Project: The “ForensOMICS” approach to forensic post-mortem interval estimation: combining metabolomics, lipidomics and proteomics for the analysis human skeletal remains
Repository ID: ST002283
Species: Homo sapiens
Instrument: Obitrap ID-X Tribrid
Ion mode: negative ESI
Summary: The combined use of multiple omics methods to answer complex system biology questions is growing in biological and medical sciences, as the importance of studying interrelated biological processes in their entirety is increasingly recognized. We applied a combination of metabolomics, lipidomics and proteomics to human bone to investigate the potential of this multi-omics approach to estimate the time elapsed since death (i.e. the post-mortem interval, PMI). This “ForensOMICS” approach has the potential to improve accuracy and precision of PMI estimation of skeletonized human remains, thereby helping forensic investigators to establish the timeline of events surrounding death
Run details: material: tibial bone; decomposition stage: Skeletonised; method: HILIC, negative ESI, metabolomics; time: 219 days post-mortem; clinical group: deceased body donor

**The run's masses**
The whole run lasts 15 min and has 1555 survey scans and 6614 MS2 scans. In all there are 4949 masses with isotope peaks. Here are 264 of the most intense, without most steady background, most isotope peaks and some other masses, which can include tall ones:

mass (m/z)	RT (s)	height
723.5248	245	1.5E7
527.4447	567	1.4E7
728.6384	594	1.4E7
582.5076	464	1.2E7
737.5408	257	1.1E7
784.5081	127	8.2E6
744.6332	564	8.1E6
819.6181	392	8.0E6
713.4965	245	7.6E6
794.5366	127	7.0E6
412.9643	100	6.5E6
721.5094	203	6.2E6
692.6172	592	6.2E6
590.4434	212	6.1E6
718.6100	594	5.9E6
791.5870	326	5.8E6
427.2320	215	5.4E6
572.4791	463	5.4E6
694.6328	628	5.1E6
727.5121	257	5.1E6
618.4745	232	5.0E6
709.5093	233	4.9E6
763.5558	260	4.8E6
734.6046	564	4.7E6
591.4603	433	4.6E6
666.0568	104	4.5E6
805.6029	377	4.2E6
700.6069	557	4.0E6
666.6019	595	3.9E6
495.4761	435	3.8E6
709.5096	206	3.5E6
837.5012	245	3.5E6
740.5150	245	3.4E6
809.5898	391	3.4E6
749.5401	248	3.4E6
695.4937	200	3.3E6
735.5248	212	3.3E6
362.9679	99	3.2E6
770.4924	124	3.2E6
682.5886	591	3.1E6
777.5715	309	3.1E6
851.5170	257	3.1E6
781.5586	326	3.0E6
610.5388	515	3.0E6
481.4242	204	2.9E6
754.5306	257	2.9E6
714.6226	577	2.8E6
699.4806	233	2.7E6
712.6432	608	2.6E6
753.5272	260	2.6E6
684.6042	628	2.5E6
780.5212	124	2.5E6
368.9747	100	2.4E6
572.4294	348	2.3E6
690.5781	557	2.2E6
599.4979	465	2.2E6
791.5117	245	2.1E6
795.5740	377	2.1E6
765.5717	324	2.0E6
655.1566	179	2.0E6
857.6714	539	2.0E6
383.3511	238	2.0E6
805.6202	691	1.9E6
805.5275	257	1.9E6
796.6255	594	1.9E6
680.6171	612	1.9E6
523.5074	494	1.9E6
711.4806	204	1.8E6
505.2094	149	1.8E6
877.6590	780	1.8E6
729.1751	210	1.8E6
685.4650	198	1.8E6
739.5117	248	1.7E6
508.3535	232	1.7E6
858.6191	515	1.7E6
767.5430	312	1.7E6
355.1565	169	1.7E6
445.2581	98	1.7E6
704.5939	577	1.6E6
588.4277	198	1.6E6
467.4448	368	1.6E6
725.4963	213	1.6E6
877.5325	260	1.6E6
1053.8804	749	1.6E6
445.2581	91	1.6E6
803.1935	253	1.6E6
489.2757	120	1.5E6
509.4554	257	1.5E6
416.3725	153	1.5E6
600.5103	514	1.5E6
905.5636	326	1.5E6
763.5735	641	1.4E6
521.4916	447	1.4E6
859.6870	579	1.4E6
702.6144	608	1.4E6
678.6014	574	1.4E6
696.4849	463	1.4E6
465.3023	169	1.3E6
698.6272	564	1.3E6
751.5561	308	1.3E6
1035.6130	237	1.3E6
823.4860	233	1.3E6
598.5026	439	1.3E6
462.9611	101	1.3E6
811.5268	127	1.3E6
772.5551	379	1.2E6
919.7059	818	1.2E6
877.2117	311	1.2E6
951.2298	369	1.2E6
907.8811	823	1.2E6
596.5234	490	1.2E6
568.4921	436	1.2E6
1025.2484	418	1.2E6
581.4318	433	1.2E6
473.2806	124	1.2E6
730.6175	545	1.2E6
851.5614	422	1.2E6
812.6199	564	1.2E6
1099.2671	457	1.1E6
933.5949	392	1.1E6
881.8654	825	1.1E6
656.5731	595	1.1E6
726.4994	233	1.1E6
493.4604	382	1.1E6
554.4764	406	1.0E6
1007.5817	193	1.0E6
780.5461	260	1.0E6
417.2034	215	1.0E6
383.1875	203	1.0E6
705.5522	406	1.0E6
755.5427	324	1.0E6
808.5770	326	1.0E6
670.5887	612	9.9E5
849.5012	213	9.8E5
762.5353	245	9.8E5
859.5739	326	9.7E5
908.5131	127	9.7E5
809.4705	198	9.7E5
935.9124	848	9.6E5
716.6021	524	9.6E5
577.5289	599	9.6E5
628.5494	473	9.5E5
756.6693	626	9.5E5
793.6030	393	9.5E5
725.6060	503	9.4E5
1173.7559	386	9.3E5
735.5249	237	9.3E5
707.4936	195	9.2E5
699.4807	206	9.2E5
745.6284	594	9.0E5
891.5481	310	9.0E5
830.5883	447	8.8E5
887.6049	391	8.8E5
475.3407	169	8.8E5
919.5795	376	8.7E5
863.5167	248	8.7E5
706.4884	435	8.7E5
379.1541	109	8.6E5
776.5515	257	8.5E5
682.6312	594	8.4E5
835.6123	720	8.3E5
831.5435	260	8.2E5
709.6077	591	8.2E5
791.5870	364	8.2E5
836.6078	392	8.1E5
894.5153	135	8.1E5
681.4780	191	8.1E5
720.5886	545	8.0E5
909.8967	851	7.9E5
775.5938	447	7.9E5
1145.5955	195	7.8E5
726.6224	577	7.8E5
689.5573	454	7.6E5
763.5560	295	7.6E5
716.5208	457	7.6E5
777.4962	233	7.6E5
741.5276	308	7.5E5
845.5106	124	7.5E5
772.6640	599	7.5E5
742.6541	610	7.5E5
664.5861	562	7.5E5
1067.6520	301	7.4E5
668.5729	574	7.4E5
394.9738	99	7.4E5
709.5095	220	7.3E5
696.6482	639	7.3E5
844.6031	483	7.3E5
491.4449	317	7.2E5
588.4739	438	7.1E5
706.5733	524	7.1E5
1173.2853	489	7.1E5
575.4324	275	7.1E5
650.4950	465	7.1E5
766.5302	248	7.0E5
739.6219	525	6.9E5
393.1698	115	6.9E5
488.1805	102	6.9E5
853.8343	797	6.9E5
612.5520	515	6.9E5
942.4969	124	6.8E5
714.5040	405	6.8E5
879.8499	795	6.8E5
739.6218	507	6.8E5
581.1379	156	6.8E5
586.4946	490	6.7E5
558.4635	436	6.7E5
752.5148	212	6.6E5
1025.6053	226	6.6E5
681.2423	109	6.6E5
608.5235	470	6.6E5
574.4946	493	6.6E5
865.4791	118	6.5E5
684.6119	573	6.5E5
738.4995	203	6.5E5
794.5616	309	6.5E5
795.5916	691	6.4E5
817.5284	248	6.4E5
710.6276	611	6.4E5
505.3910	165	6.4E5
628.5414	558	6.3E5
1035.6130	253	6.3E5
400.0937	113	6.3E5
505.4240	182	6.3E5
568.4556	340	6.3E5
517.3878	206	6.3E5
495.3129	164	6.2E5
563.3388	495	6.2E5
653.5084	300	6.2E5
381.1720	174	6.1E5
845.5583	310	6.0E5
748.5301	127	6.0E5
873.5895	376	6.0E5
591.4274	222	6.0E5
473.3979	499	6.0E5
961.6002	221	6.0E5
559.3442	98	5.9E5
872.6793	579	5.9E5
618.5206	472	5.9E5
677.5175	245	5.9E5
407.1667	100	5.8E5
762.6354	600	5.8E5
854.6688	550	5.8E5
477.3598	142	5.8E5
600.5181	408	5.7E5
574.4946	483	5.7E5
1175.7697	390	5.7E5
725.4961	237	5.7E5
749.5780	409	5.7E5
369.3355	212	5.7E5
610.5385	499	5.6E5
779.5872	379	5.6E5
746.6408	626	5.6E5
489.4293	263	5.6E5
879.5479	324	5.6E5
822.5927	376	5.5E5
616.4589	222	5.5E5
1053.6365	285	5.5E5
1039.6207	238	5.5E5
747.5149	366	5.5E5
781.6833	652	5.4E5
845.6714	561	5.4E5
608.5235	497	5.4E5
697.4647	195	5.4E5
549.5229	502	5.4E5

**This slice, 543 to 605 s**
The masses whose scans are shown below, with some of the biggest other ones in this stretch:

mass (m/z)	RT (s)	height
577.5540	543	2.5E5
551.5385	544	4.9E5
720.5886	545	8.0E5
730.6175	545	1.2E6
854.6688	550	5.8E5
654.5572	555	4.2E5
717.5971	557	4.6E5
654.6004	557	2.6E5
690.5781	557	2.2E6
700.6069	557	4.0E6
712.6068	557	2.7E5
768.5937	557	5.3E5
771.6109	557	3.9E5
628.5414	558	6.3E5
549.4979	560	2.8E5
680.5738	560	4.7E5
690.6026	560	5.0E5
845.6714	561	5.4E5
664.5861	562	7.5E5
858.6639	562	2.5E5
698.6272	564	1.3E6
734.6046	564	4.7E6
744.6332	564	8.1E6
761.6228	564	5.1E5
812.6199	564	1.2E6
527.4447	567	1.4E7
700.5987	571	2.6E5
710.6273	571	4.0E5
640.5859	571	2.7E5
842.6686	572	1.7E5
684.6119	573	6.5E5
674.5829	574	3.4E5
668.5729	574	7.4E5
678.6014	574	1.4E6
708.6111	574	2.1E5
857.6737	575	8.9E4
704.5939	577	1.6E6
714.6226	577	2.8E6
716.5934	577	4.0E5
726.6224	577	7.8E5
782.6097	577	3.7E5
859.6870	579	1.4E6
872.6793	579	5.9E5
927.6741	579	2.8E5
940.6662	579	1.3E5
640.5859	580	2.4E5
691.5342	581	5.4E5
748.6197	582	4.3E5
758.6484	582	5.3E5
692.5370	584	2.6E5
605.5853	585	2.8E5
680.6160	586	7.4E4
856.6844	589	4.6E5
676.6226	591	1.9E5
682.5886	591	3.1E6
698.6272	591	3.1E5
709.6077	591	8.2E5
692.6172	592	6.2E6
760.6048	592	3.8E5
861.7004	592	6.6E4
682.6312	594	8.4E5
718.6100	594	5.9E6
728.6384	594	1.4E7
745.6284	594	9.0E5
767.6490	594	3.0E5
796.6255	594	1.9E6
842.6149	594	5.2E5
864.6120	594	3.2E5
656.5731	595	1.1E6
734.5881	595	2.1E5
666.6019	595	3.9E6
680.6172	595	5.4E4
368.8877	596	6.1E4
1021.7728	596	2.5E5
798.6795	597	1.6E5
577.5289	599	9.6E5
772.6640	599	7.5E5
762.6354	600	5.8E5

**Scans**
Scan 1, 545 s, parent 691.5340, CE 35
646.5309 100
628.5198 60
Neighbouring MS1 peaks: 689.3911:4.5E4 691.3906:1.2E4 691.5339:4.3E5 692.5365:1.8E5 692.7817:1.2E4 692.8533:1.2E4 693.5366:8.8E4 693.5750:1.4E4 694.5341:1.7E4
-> Likely inorganic or metal-containing ion. A better scan would help confirm this. Estimated probability 0.78.

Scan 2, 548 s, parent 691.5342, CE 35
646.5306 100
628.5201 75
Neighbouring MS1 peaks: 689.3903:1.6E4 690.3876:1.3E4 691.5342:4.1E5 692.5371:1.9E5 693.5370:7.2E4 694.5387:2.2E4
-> Likely inorganic or metal-containing ion. A better scan would help confirm this. Estimated probability 0.78.

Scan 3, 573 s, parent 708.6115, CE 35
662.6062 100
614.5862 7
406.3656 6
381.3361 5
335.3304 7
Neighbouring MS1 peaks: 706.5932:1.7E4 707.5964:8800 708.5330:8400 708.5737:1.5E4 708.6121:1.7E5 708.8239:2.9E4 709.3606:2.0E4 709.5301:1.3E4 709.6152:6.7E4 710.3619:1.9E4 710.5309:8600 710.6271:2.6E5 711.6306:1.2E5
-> Peaks explained: 662.6062 C42H80NO4-, 614.5862 C41H76NO2-, 406.3656 C26H48NO2-, 335.3304 C23H43O-. Composition C43H82NO6-; not identified further. Estimated probability 0.99. Likely class: Sphingolipids.

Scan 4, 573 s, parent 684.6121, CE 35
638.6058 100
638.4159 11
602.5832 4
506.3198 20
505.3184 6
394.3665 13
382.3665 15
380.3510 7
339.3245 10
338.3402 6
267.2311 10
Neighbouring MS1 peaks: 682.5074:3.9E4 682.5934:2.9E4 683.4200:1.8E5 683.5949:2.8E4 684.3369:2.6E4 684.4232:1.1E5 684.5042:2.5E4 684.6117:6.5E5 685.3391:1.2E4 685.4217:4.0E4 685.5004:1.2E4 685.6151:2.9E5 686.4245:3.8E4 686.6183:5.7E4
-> Assigned product ions: 638.6058 C40H80NO4-, 394.3665 C25H48NO2-, 382.3665 C24H48NO2-, 380.3510 C24H46NO2-, 339.3245 C22H43O2-, 267.2311 C17H31O2-. Composition C41H82NO6-; not identified further. Estimated probability 1.00. Likely class: Sphingolipids.

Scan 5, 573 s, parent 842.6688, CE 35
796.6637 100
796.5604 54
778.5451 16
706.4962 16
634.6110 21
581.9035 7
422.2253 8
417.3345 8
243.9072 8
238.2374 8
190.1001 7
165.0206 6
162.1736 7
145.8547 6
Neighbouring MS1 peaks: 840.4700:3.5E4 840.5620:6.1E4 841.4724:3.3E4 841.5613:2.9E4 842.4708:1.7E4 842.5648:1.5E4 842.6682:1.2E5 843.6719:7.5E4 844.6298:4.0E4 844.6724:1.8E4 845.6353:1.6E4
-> Fragments: 796.6637 C47H90NO8-, 634.6110 C41H80NO3-, 417.3345 C27H45O3-. Composition C48H92NO10-; not identified further. Estimated probability 0.99.

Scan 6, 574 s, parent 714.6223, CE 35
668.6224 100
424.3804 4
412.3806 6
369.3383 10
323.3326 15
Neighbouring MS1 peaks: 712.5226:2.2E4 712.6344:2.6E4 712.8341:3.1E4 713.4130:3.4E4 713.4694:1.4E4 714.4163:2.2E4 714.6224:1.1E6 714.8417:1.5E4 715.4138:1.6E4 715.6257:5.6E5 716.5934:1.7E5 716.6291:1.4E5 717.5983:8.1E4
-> Peaks explained: 668.6224 C41H82NO5-, 424.3804 C26H50NO3-, 412.3806 C25H50NO3-, 323.3326 C22H43O-. Ion C42H84NO7-, likely [M+HCOO]- of C41H83NO5; structure open. Estimated probability 0.97. Likely class: Sphingolipids.

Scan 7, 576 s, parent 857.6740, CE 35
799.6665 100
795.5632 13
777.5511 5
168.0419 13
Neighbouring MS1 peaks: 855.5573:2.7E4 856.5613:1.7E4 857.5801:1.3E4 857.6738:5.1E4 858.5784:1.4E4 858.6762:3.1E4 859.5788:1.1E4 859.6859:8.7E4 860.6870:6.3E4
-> Fragment formulas: 799.6665 C46H92N2O6P-, 168.0419 C4H11NO4P-. Likely the lipid SM 41:2;O2 (C46H91N2O6P, [M+CH3COO]-). Estimated probability 0.78.

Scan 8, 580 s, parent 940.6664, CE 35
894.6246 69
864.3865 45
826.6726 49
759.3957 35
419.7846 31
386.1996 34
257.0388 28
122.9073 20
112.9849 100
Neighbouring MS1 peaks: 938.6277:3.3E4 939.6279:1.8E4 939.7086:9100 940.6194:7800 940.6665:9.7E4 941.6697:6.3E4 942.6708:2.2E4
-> Mass differences fit C2H6O to 894.6246. Ion formula probably C50H95NNaO13-. Another ion of the same compound would help confirm this. Estimated probability 0.68.

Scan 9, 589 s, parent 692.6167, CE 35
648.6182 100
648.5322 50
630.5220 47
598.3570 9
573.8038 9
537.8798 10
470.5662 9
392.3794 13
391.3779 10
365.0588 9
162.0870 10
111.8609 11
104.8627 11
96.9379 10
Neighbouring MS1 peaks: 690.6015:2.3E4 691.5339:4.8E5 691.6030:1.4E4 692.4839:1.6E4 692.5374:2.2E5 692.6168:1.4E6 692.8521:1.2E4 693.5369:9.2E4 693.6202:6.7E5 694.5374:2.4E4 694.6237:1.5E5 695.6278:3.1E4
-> Ion formula probably C43H82NO5-. Some main peaks are unassigned, so the spectrum may be mixed.

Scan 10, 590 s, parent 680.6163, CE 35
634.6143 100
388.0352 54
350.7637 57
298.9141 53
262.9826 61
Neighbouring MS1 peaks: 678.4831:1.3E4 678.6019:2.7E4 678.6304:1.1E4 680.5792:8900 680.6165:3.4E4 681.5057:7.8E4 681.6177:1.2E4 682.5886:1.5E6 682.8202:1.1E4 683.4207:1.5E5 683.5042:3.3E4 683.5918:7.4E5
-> Ion formula probably C42H82NO5-. Some main peaks are unassigned, so the spectrum may be mixed.

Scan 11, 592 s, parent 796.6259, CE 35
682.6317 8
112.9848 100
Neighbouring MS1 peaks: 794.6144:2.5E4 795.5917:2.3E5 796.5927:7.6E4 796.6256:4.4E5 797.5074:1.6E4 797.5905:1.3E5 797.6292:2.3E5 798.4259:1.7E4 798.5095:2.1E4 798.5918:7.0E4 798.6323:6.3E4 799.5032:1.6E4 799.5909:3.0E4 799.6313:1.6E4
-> Ion formula probably C44H87NNaO9-. Another ion of the same compound would help confirm this. Estimated probability 0.69.

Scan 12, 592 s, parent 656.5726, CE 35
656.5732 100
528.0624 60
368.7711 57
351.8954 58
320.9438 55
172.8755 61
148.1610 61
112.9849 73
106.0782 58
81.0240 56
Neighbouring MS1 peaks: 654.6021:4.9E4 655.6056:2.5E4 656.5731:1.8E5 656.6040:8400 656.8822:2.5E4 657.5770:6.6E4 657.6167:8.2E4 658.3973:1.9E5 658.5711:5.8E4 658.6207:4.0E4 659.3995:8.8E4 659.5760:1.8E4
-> Ion formula probably C40H79ClNO3-. Another ion of the same compound would help confirm this. Some main peaks are unassigned, so the spectrum may be mixed.

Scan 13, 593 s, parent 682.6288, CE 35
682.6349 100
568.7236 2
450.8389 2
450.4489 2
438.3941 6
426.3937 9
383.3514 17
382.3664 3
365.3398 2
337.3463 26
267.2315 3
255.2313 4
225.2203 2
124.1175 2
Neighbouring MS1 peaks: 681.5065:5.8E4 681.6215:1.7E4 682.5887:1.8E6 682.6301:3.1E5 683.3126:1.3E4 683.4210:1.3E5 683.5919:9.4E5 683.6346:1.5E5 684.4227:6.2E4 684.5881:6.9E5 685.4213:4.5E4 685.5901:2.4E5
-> Peaks explained: 383.3514 C24H47O3-, 337.3463 C23H45O-. Composition C42H84NO5-; not identified further. Estimated probability 0.98. Likely class: Sphingolipids.

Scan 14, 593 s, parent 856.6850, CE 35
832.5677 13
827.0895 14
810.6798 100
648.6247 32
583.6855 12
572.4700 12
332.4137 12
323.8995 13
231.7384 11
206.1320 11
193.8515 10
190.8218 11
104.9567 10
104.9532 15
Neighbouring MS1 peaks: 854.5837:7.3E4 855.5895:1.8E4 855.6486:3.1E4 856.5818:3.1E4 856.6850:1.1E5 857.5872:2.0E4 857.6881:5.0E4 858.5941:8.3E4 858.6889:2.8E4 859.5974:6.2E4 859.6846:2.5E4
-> Mass differences fit CH2O2 to 810.6798. Peaks explained: 810.6798 C48H92NO8-, 648.6247 C42H82NO3-. Ion formula probably C49H94NO10-. Estimated probability 0.77.

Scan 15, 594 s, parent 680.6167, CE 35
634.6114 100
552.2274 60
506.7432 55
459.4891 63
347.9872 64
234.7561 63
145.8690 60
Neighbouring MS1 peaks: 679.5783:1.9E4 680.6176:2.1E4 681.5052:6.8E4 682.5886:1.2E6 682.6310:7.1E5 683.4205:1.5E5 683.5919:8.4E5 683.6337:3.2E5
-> Mass differences fit CH2O2 to 634.6114. Fragment formulas: 634.6114 C41H80NO3-, 459.4891 C33H63-. Ion formula probably C42H82NO5-. Some main peaks are unassigned, so the spectrum may be mixed.

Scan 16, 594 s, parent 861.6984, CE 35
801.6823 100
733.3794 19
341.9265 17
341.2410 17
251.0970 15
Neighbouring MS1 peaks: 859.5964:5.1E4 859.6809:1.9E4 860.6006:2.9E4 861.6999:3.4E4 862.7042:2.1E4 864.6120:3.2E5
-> Likely the lipid SM 42:0;O2 (C47H97N2O6P, [M+HCOO]-). A better scan would help confirm this. Estimated probability 0.80.

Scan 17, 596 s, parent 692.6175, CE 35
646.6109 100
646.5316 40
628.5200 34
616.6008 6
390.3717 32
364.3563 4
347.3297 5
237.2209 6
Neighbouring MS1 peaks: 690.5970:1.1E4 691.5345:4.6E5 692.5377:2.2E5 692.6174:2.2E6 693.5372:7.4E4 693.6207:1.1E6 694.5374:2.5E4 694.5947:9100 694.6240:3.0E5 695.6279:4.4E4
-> Composition C43H82NO5-; not identified further. Estimated probability 1.00. Likely class: Sphingolipids.

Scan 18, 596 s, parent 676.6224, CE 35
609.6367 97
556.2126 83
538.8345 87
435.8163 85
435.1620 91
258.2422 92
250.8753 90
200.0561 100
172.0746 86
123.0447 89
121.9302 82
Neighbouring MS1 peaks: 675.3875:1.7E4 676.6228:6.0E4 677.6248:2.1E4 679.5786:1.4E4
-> Ion formula probably C43H82NO4-. A better scan would help confirm this. Some main peaks are unassigned, so the spectrum may be mixed.

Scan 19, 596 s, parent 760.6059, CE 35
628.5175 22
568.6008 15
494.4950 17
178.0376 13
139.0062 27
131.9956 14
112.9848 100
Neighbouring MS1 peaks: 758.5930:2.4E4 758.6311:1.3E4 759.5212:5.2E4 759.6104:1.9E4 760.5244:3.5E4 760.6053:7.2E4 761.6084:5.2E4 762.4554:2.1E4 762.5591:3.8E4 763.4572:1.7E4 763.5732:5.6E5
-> Appears at about the same time as scan 9, and the two masses fit one molecule, C42H81NO3, as [M+HCOO]- there and [M+HCOO+HCOONa]- here. That would make the ion C44H83NNaO7-.

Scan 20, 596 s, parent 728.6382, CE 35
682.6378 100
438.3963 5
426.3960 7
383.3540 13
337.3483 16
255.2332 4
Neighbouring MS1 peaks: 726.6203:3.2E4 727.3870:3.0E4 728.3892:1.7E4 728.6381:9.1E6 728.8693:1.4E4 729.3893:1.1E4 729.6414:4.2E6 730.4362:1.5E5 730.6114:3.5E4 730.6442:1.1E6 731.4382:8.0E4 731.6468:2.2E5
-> Appears at about the same time as scan 13, and the two masses fit one molecule, C42H85NO5, as [M-H]- there and [M+HCOO]- here. The ion is then C43H86NO7-.

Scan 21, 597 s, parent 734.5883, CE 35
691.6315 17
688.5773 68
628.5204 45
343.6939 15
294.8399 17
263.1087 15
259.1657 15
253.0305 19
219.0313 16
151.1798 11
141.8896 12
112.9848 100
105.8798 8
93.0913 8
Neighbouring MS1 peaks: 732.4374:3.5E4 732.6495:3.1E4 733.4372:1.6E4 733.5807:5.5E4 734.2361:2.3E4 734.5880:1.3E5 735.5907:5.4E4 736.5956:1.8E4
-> Elutes with scan 12, and the two masses fit one molecule, C40H79NO3, as [M+Cl]- there and [M+CF3COO]- here. Going by this scan only: Composition C42H81NNaO7-; not identified further. Another ion of the same compound would help confirm this. Estimated probability 0.98.

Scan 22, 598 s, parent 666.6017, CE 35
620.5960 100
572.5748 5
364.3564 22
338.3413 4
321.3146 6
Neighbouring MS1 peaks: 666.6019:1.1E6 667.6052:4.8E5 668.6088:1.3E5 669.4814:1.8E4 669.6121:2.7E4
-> Elutes with scan 12, and together they fit one molecule, C40H79NO3, as [M+Cl]- there and [M+HCOO]- here. The ion is then C41H80NO5-.

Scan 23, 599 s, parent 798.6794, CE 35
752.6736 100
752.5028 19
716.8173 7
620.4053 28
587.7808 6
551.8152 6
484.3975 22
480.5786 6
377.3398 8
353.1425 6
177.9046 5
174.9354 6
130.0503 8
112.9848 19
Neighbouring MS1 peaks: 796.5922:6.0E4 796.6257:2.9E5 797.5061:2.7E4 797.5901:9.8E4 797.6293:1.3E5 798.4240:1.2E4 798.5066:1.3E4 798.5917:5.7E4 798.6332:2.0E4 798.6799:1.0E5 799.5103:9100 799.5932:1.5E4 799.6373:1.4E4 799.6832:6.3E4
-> Mass differences fit CH2O2 to 752.6736. Assigned product ions: 752.6736 C46H90NO6-, 484.3975 C28H54NO5-, 377.3398 C25H45O2-, 130.0503 C5H8NO3-. Ion formula probably C47H92NO8-. Estimated probability 0.59. The spectrum may be mixed.

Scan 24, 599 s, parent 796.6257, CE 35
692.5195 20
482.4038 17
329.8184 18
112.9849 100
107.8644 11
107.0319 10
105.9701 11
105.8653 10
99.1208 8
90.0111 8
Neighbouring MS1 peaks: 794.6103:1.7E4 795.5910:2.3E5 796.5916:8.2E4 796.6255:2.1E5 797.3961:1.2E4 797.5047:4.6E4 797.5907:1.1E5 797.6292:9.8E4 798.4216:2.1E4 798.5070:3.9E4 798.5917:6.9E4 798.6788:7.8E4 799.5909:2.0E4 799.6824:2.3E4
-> Elutes with scan 13, and the two masses fit one molecule, C42H85NO5, as [M-H]- there and [M+CF3COO]- here. From this scan alone: Ion formula probably C44H87NNaO9-. Another ion of the same compound would help confirm this. Estimated probability 0.87.

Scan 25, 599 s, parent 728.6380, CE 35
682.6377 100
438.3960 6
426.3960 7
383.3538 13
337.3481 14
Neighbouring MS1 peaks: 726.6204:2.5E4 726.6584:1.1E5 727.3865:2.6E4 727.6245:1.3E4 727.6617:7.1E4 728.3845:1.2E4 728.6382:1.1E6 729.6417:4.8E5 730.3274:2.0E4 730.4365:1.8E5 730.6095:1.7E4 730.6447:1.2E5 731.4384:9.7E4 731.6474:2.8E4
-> Appears at about the same time as scan 13, and the two masses fit one molecule, C42H85NO5, as [M-H]- there and [M+HCOO]- here. So this ion is probably C43H86NO7-.

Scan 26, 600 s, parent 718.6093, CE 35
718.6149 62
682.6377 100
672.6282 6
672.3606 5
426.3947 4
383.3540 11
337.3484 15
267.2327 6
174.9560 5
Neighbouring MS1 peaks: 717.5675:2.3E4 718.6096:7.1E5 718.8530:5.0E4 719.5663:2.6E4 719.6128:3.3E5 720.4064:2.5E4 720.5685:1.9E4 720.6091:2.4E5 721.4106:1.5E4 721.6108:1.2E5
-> Comes out with scan 13, and the two masses fit one molecule, C42H85NO5, as [M-H]- there and [M+Cl]- here. The ion is then C42H85ClNO5-.

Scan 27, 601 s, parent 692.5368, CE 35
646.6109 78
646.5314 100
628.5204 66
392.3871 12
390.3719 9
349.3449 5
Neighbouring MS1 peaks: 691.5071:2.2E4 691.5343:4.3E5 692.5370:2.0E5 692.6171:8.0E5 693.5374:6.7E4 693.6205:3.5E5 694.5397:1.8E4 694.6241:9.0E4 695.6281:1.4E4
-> Likely inorganic or metal-containing ion. A better scan would help confirm this. Estimated probability 0.78. The spectrum may be mixed.

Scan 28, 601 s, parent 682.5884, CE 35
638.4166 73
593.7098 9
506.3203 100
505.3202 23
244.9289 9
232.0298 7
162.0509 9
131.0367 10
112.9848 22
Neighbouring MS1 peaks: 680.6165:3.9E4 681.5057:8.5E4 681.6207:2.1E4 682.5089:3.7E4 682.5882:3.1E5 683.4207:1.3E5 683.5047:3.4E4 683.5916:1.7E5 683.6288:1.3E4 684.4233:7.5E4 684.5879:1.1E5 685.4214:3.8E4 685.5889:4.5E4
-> Appears at about the same time as scan 9, and the two masses fit one molecule, C42H81NO3, as [M+HCOO]- there and [M+Cl]- here. The ion is then C42H81ClNO3-.

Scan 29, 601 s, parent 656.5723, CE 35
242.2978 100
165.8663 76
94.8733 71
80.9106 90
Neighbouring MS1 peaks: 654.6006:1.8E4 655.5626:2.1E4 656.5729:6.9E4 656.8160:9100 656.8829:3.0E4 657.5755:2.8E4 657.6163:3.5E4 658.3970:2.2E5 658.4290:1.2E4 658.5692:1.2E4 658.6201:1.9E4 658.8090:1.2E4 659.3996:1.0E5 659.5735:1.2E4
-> Elutes with scan 15, and the two masses fit one molecule, C40H79NO3, as [M+CH3COO]- there and [M+Cl]- here. Without that clue: Likely inorganic or metal-containing ion. Estimated probability 0.65.

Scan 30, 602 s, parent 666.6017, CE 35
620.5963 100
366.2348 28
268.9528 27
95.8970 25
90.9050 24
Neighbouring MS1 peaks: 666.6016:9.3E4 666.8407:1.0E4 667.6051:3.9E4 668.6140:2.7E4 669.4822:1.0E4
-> Elutes with scan 12, and the two masses fit one molecule, C40H79NO3, as [M+Cl]- there and [M+HCOO]- here. That would make the ion C41H80NO5-.

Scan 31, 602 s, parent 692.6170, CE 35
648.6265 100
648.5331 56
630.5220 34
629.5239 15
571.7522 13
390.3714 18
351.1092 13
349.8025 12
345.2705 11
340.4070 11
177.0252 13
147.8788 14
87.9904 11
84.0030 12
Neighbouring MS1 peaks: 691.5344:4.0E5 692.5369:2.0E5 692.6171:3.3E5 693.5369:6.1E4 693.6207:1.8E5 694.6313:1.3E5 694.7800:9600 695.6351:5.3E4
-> Mass differences fit CO2 to 648.6265. Composition C43H82NO5-; not identified further. A better scan would help confirm this. Some main peaks are unassigned, so the spectrum may be mixed.

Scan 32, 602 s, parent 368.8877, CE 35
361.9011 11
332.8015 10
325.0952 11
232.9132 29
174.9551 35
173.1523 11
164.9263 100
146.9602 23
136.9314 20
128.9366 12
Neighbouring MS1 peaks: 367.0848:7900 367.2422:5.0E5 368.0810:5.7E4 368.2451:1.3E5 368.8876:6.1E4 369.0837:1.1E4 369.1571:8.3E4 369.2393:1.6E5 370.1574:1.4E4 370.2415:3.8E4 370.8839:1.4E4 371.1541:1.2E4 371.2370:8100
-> Likely inorganic or metal-containing ion. Estimated probability 0.80. The spectrum may be mixed.

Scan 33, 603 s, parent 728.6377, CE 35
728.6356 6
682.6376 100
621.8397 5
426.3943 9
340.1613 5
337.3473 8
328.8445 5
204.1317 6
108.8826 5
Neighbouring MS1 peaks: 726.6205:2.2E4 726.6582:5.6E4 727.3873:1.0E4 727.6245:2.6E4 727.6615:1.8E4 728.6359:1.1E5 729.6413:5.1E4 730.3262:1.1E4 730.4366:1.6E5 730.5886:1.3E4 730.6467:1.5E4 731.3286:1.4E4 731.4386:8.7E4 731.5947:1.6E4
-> Appears at about the same time as scan 26, and the two masses fit one molecule, C42H85NO5, as [M+Cl]- there and [M+HCOO]- here. The ion is then C43H86NO7-.

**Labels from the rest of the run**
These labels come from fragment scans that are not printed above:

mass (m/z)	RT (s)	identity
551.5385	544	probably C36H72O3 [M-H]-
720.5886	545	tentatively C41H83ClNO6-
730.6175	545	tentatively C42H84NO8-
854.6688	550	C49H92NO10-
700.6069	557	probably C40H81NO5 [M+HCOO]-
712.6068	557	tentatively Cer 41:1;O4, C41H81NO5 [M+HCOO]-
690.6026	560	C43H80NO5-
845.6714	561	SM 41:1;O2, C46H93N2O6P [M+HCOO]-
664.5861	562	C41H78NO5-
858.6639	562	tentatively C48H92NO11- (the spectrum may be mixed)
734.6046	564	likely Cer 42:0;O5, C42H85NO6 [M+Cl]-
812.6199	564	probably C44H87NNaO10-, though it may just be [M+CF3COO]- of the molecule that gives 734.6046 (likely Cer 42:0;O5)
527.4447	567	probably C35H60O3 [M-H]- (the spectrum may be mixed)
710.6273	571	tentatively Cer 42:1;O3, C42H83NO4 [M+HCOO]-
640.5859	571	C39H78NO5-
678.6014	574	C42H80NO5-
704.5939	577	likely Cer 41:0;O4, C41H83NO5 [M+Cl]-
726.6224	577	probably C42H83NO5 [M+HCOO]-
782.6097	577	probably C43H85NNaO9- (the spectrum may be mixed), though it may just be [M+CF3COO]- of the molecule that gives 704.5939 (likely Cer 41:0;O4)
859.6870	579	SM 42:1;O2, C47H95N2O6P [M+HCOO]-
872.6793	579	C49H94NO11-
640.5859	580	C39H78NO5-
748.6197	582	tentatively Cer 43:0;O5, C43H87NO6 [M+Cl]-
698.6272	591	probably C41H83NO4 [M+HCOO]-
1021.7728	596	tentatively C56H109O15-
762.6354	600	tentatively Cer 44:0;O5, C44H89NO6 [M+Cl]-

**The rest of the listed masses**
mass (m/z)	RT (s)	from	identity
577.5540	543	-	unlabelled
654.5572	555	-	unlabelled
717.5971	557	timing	probably [M+NO3]- of the molecule that gives 700.6069 (C40H81NO5)
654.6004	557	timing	probably [M-H]- of the molecule that gives 700.6069 (C40H81NO5)
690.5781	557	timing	probably [M+Cl]- of the molecule that gives 700.6069 (C40H81NO5)
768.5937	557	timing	probably [M+HCOO+HCOONa]- of the molecule that gives 700.6069 (C40H81NO5)
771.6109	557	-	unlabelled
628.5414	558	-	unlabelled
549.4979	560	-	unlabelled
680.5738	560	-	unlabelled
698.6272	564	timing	probably [M-H]- of the molecule that gives 734.6046 (likely Cer 42:0;O5)
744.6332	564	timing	probably [M+HCOO]- of the molecule that gives 734.6046 (likely Cer 42:0;O5)
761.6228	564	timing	probably [M+NO3]- of the molecule that gives 734.6046 (likely Cer 42:0;O5)
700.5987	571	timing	probably [M+Cl]- of the molecule that gives 710.6273 (tentatively Cer 42:1;O3)
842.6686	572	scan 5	C48H92NO10-
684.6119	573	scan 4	C41H82NO6-
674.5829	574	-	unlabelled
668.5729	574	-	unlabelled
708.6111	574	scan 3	C43H82NO6-
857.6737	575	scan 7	likely SM 41:2;O2, C46H91N2O6P [M+CH3COO]-
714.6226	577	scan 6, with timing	probably [M+HCOO]- of the molecule that gives 704.5939 (likely Cer 41:0;O4)
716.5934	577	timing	probably [M+Cl]- of the molecule that gives 726.6224 (C42H83NO5)
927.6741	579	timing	probably [M+HCOO+HCOONa]- of the molecule that gives 859.6870 (SM 42:1;O2)
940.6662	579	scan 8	tentatively C50H95NNaO13-
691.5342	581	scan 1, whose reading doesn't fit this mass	unlabelled
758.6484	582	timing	probably [M+HCOO]- of the molecule that gives 748.6197 (tentatively Cer 43:0;O5)
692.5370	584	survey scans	probably an isotope peak of 691.5342
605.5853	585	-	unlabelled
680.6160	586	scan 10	tentatively C42H82NO5- (the spectrum may be mixed)
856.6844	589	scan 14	tentatively C49H94NO10-
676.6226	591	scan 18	tentatively C43H82NO4- (the spectrum may be mixed)
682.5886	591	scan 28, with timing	probably [M+Cl]- of the molecule that gives 692.6172 (tentatively C42H81NO3)
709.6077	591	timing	probably [M+NO3]- of the molecule that gives 692.6172 (tentatively C42H81NO3)
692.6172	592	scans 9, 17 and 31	tentatively C43H82NO5- (the spectrum may be mixed), which with 682.5886, 709.6077 and 760.6048 fits [M+HCOO]- of C42H81NO3
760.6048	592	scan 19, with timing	probably [M+HCOO+HCOONa]- of the molecule that gives 692.6172 (tentatively C42H81NO3)
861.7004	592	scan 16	likely SM 42:0;O2, C47H97N2O6P [M+HCOO]-
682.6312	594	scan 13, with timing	probably [M-H]- of the molecule that gives 718.6100 (C42H85NO5)
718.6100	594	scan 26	probably C42H85NO5 [M+Cl]-
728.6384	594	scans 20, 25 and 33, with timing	probably [M+HCOO]- of the molecule that gives 718.6100 (C42H85NO5)
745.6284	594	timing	probably [M+NO3]- of the molecule that gives 718.6100 (C42H85NO5)
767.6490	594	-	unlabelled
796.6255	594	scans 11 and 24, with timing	tentatively C44H87NNaO9-, though it may just be [M+CF3COO]- of the molecule that gives 718.6100 (C42H85NO5)
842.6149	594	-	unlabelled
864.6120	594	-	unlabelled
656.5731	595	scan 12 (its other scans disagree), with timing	probably [M+Cl]- of the molecule that gives 666.6019 (C40H79NO3)
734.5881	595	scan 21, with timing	probably [M+HCOO+HCOONa]- of the molecule that gives 666.6019 (C40H79NO3)
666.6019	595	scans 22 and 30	C41H80NO5-, which with 656.5731 and 734.5881 fits [M+HCOO]- of C40H79NO3
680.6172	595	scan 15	tentatively C42H82NO5- (the spectrum may be mixed)
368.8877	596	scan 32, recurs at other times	probably an inorganic or metal-containing ion (perhaps background, or a peak's tail)
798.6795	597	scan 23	tentatively C47H92NO8- (the spectrum may be mixed)
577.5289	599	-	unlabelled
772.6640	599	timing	probably [M+HCOO]- of the molecule that gives 762.6354 (tentatively Cer 44:0;O5)

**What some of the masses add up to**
- At 557 s, 5 masses probably come from one molecule, C40H81NO5: 700.6069 [M+HCOO]-, 654.6004 [M-H]-, 690.5781 [M+Cl]-, 717.5971 [M+NO3]- and 768.5937 [M+HCOO+HCOONa]-.
- At 564 s, 4 masses probably come from one molecule, likely Cer 42:0;O5 (C42H85NO6): 734.6046 [M+Cl]-, 698.6272 [M-H]-, 744.6332 [M+HCOO]- and 761.6228 [M+NO3]-.
- At 571 s, 2 masses probably come from one molecule, tentatively Cer 42:1;O3 (C42H83NO4): 710.6273 [M+HCOO]- and 700.5987 [M+Cl]-.
- At 577 s, 2 masses probably come from one molecule, likely Cer 41:0;O4 (C41H83NO5): 704.5939 [M+Cl]- and 714.6226 [M+HCOO]-.
- At 577 s, 2 masses probably come from one molecule, C42H83NO5: 726.6224 [M+HCOO]- and 716.5934 [M+Cl]-.
- At 579 s, 2 masses probably come from one molecule, SM 42:1;O2 (C47H95N2O6P): 859.6870 [M+HCOO]- and 927.6741 [M+HCOO+HCOONa]-.
- At 582 s, 2 masses probably come from one molecule, tentatively Cer 43:0;O5 (C43H87NO6): 748.6197 [M+Cl]- and 758.6484 [M+HCOO]-.
- At 592 s, 4 masses probably come from one molecule, C42H81NO3: 692.6172 [M+HCOO]-, 682.5886 [M+Cl]-, 709.6077 [M+NO3]- and 760.6048 [M+HCOO+HCOONa]-.
- At 594 s, 4 masses probably come from one molecule, C42H85NO5: 718.6100 [M+Cl]-, 682.6312 [M-H]-, 728.6384 [M+HCOO]- and 745.6284 [M+NO3]-.
- At 595 s, 3 masses probably come from one molecule, C40H79NO3: 666.6019 [M+HCOO]-, 656.5731 [M+Cl]- and 734.5881 [M+HCOO+HCOONa]-.
- At 600 s, 2 masses probably come from one molecule, tentatively Cer 44:0;O5 (C44H89NO6): 762.6354 [M+Cl]- and 772.6640 [M+HCOO]-.